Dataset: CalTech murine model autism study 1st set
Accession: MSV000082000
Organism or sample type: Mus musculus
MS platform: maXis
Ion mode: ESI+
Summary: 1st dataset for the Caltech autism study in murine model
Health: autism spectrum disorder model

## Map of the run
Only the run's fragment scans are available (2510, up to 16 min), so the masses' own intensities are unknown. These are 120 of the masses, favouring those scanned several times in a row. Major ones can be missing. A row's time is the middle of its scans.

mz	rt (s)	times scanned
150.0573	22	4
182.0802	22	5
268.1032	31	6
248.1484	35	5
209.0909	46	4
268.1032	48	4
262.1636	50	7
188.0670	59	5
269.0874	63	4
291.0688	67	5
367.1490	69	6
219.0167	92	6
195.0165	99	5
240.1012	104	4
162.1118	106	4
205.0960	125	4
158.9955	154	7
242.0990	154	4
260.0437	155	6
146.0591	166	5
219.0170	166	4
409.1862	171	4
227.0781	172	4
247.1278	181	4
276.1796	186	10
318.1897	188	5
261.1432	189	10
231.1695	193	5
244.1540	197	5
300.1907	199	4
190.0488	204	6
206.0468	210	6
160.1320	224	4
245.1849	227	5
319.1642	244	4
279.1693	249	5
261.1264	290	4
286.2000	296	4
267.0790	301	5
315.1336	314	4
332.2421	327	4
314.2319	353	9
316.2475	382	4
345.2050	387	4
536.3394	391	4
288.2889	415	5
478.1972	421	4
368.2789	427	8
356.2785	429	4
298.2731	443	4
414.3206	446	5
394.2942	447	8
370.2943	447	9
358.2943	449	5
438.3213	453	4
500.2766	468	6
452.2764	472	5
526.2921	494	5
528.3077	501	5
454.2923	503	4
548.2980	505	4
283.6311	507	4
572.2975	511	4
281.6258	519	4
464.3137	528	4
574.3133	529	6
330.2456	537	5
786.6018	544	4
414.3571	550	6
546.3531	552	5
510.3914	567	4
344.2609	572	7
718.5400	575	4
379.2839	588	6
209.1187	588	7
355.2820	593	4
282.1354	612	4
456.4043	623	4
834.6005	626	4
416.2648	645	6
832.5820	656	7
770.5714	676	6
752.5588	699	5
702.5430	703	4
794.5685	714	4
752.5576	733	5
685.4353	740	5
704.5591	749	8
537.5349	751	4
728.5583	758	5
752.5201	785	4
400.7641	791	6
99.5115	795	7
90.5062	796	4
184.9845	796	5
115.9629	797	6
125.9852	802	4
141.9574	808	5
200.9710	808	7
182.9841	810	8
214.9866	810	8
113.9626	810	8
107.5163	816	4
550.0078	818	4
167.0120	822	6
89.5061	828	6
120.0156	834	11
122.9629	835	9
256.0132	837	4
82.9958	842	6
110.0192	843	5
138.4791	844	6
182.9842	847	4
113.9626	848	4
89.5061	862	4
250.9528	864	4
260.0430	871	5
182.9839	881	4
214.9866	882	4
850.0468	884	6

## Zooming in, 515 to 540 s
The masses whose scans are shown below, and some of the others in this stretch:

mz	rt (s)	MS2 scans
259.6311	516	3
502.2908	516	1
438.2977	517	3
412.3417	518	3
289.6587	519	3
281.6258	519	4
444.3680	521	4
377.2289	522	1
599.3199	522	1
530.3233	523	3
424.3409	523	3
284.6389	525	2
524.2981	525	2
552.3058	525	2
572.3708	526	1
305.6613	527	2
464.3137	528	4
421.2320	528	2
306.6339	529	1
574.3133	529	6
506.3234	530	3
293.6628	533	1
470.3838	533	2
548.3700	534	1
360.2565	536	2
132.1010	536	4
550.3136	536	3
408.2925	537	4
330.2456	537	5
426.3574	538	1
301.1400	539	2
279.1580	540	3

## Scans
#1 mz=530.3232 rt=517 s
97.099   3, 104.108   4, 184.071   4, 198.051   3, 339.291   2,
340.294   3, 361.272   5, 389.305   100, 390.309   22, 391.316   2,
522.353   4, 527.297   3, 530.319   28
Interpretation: Fragments are those of a lysophosphatidylethanolamine. Mass fits LPE 22:4, C27H48NO7P, as [M+H]+.

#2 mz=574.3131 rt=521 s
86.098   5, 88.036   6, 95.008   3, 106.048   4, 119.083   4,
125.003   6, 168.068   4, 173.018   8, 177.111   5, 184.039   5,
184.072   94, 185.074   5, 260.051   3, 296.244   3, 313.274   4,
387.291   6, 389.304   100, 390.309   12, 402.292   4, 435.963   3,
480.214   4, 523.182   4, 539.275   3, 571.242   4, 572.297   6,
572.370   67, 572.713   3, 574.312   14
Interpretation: Lipid LPS 22:4 (C28H48NO9P, [M+H]+); chains and positions are not fixed. (p = 0.91)

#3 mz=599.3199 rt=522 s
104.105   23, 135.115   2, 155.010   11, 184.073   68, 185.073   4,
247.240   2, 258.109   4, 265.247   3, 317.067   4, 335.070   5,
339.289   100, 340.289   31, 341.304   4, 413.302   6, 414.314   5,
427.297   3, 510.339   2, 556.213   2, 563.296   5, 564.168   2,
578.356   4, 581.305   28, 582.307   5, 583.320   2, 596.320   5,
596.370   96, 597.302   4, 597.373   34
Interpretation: Precursor loses H2O to 581.305. Low-mass fragments fit 104.105 C5H14NO+.

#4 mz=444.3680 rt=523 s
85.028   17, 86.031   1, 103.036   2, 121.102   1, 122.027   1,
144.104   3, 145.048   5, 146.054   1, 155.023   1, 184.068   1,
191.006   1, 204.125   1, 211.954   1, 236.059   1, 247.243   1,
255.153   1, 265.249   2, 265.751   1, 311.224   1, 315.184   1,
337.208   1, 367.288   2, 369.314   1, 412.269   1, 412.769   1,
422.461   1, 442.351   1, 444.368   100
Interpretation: Composition C25H50NO5+; not identified further. (p = 0.97) Likely class: Fatty Acyls.

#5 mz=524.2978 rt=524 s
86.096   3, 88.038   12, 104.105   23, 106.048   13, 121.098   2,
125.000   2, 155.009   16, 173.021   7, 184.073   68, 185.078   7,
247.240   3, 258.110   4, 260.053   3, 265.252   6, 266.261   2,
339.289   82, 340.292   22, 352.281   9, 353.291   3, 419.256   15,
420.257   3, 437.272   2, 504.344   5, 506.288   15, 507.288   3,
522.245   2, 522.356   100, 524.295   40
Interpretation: Composition C24H47NO9P+; not identified further. (p = 1.00) Likely class: Glycerophospholipids.

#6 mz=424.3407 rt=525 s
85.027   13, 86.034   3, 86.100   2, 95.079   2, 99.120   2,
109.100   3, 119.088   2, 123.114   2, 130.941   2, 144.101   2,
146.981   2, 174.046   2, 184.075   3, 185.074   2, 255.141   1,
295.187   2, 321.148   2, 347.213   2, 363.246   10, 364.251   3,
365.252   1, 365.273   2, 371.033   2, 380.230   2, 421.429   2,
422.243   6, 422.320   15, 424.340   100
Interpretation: Tentative composition C25H46NO4+.

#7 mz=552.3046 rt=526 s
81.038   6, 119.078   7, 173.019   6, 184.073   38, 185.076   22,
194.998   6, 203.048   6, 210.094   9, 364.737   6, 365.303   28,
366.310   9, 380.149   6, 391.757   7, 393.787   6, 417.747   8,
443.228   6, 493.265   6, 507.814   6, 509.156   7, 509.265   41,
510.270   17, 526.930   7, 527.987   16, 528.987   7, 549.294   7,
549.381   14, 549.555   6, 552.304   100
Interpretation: Appears at about the same time as scan 1, and together they fit one molecule, C27H48NO7P, as [M+H]+ there and [M+Na]+ here. That would make the ion C27H48NNaO7P+.

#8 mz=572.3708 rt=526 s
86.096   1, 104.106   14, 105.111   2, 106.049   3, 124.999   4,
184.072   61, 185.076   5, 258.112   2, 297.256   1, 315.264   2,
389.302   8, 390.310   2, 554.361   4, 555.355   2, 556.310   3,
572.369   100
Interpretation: LPC 22:4, C30H54NO7P, [M+H]+; lysophosphatidylcholine by its class-specific fragments. The chain is known only by its carbons and double bonds.

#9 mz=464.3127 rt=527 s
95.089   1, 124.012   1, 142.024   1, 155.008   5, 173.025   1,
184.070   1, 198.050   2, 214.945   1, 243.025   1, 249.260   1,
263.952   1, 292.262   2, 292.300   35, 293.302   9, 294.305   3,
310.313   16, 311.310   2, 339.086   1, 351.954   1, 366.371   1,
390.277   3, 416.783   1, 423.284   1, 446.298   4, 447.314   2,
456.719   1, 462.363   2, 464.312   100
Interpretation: Likely formula C23H46NO6P ([M+H]+, ion C23H47NO6P+). (p = 0.95). Likely class: Glycerophospholipids.
Possible structures for C23H46NO6P [M+H]+ (probability): CCCCCC=CCC=CCCCCCCCCNCCOP(=O)(O)OCC(O)CO (in silico), p=0.14; something else, p=0.86

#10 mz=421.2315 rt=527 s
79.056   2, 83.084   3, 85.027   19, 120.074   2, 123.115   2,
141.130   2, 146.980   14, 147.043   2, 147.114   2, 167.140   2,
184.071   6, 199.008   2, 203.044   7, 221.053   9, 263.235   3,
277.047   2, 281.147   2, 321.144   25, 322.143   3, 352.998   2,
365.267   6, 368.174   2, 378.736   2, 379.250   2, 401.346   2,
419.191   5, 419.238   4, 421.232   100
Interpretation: [M+Na]+ of C18H39O7P; best candidate, uncertain: Tri(butoxyethyl)phosphate, CCCCOCCOP(=O)(OCCOCCCC)OCCOCCCC. (p = 0.58). Likely class: Organic phosphoric acids and derivatives.
Possible structures for C18H39O7P [M+Na]+ (probability): Tri(butoxyethyl)phosphate, CCCCOCCOP(=O)(OCCOCCCC)OCCOCCCC, p=0.70; something else, p=0.30

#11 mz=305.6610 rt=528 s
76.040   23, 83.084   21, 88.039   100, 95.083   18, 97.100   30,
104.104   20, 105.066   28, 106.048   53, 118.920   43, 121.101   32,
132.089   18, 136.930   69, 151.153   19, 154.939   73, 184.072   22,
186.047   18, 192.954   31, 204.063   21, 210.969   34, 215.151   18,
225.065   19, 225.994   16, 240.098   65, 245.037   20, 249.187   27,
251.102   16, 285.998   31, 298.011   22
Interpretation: Low-mass fragments fit 97.100 C7H13+, 88.039 C3H6NO2+, 83.084 C6H11+, 76.040 C2H6NO2+.

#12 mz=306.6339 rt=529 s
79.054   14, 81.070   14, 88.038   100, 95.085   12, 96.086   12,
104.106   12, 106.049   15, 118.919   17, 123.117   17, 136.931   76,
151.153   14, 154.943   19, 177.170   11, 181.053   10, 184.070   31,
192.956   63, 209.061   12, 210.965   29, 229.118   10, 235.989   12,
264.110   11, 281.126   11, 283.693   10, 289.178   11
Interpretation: Low-mass fragments fit 106.049 C3H8NO3+, 95.085 C7H11+, 88.038 C3H6NO2+, 81.070 C6H9+, 79.054 C6H7+.

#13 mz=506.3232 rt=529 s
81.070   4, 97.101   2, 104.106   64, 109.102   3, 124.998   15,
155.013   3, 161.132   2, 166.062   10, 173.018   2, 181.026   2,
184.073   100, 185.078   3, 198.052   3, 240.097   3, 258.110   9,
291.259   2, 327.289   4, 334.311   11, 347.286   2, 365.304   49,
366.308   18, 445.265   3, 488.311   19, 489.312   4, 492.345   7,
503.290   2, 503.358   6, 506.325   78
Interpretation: Composition C25H49NO7P+; not identified further. (p = 1.00) Likely class: Glycerophospholipids.

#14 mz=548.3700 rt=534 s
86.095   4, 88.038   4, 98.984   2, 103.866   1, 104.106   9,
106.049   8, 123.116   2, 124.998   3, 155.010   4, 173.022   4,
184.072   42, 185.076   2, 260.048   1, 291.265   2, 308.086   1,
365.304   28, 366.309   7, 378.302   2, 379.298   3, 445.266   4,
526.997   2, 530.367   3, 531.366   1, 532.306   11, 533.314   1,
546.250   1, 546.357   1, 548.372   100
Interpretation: [M+H]+ of LPC 20:2, C28H54NO7P (rule-based lipid annotation).

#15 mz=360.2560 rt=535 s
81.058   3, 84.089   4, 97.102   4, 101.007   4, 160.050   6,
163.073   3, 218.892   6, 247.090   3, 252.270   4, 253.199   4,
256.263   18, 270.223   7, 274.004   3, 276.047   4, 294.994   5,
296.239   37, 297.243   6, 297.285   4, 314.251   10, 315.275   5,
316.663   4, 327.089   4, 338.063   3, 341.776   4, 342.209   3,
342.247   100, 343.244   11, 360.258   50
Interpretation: Composition C19H38NO3S+; not identified further. (p = 0.92)

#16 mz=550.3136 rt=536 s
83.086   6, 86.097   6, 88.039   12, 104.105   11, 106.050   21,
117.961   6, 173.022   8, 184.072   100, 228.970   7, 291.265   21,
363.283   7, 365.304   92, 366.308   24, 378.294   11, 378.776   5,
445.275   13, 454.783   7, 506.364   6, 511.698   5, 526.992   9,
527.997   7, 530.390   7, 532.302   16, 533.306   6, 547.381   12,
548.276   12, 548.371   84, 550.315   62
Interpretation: Tentatively the lipid LPS 20:2 (C26H48NO9P, [M+H]+). (p = 0.57)

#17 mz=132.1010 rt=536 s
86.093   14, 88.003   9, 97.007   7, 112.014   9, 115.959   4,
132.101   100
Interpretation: Composition C6H14NO2+; not identified further.

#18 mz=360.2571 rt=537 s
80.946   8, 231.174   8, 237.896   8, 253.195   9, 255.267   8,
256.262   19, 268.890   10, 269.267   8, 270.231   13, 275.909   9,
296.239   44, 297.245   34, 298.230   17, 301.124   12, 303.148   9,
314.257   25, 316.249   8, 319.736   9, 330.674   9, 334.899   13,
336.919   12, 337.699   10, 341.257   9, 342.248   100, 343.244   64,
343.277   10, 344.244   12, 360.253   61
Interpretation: Composition C19H38NO3S+; not identified further. This scan alone may not settle the call.

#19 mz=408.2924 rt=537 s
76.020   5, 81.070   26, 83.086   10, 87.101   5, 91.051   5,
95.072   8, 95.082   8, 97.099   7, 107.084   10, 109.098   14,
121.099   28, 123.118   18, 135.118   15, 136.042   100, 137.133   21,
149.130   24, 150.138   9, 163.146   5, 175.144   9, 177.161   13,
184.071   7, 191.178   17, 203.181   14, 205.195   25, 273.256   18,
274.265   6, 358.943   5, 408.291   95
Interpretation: Tentative composition C24H42NO2S+. (p = 0.57).
Possible structures for C24H41NO2S [M+H]+ (probability): COC(=O)C(N)CSCC=C(C)CCC=C(C)CCC=C(C)CCC=C(C)C, p=0.15; COCCNC(=S)OCC=C(C)CCC=C(C)CCC=C(C)CCC=C(C)C, p=0.03; something else, p=0.82

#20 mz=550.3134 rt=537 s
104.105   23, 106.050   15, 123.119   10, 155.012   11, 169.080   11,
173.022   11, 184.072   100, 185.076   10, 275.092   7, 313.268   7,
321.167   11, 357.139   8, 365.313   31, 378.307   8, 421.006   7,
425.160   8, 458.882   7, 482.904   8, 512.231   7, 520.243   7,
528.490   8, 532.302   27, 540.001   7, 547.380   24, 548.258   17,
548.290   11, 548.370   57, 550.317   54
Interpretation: Precursor loses H2O to 532.302. Low-mass fragments fit 106.050 C3H8NO3+, 104.105 C5H14NO+.

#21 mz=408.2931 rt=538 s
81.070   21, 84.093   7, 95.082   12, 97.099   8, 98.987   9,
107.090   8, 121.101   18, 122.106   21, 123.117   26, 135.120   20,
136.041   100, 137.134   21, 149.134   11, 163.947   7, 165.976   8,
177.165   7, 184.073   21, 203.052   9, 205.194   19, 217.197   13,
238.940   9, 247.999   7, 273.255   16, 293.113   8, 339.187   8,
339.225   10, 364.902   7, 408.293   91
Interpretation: Likely formula C24H41NO2S ([M+H]+, ion C24H42NO2S+). (p = 0.89). Likely class: Prenol lipids. This scan alone may not settle the call.
Possible structures for C24H41NO2S [M+H]+ (probability): COC(=O)C(N)CSCC=C(C)CCC=C(C)CCC=C(C)CCC=C(C)C, p=0.26; COC(=O)C(CS)NCC=C(C)CCC=C(C)CCC=C(C)CCC=C(C)C, p=0.04; COC(=O)C(N)CSC(C=C(C)CCC=C(C)C)CC=C(C)CCC=C(C)C, p=0.03; something else, p=0.67

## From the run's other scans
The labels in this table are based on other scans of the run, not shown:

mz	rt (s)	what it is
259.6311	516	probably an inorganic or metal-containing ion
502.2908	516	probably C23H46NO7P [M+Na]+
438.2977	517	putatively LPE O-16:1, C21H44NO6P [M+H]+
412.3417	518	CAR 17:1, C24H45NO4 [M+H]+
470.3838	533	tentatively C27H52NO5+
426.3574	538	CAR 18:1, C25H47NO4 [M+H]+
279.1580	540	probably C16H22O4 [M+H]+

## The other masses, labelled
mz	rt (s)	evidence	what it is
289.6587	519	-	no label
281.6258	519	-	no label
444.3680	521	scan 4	C25H50NO5+
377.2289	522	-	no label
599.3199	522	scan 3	no label
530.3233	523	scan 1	LPE 22:4, C27H48NO7P [M+H]+
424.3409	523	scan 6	tentatively C25H46NO4+
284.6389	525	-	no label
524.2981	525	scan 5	C24H47NO9P+
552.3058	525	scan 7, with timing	probably [M+Na]+ of the molecule that gives 530.3233 (LPE 22:4)
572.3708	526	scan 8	LPC 22:4, C30H54NO7P [M+H]+
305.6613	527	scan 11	no label
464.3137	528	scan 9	probably C23H46NO6P [M+H]+
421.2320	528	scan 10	tentatively Tri(butoxyethyl)phosphate, C18H39O7P [M+Na]+, usually a lab contaminant
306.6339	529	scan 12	no label
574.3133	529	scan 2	LPS 22:4, C28H48NO9P [M+H]+
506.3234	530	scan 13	C25H49NO7P+
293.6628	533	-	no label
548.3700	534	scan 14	LPC 20:2, C28H54NO7P [M+H]+
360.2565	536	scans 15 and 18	C19H38NO3S+
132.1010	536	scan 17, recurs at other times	probably C6H14NO2+ (perhaps background, or a peak's tail)
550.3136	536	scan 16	tentatively LPS 20:2, C26H48NO9P [M+H]+
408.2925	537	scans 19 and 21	probably C24H41NO2S [M+H]+
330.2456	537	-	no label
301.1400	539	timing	probably [M+Na]+ of the molecule that gives 279.1580 (C16H22O4)

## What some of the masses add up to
- At 523 s, 2 masses probably come from one molecule, LPE 22:4 (C27H48NO7P): 530.3233 [M+H]+ and 552.3058 [M+Na]+.
- At 540 s, 2 masses probably come from one molecule, C16H22O4: 279.1580 [M+H]+ and 301.1400 [M+Na]+.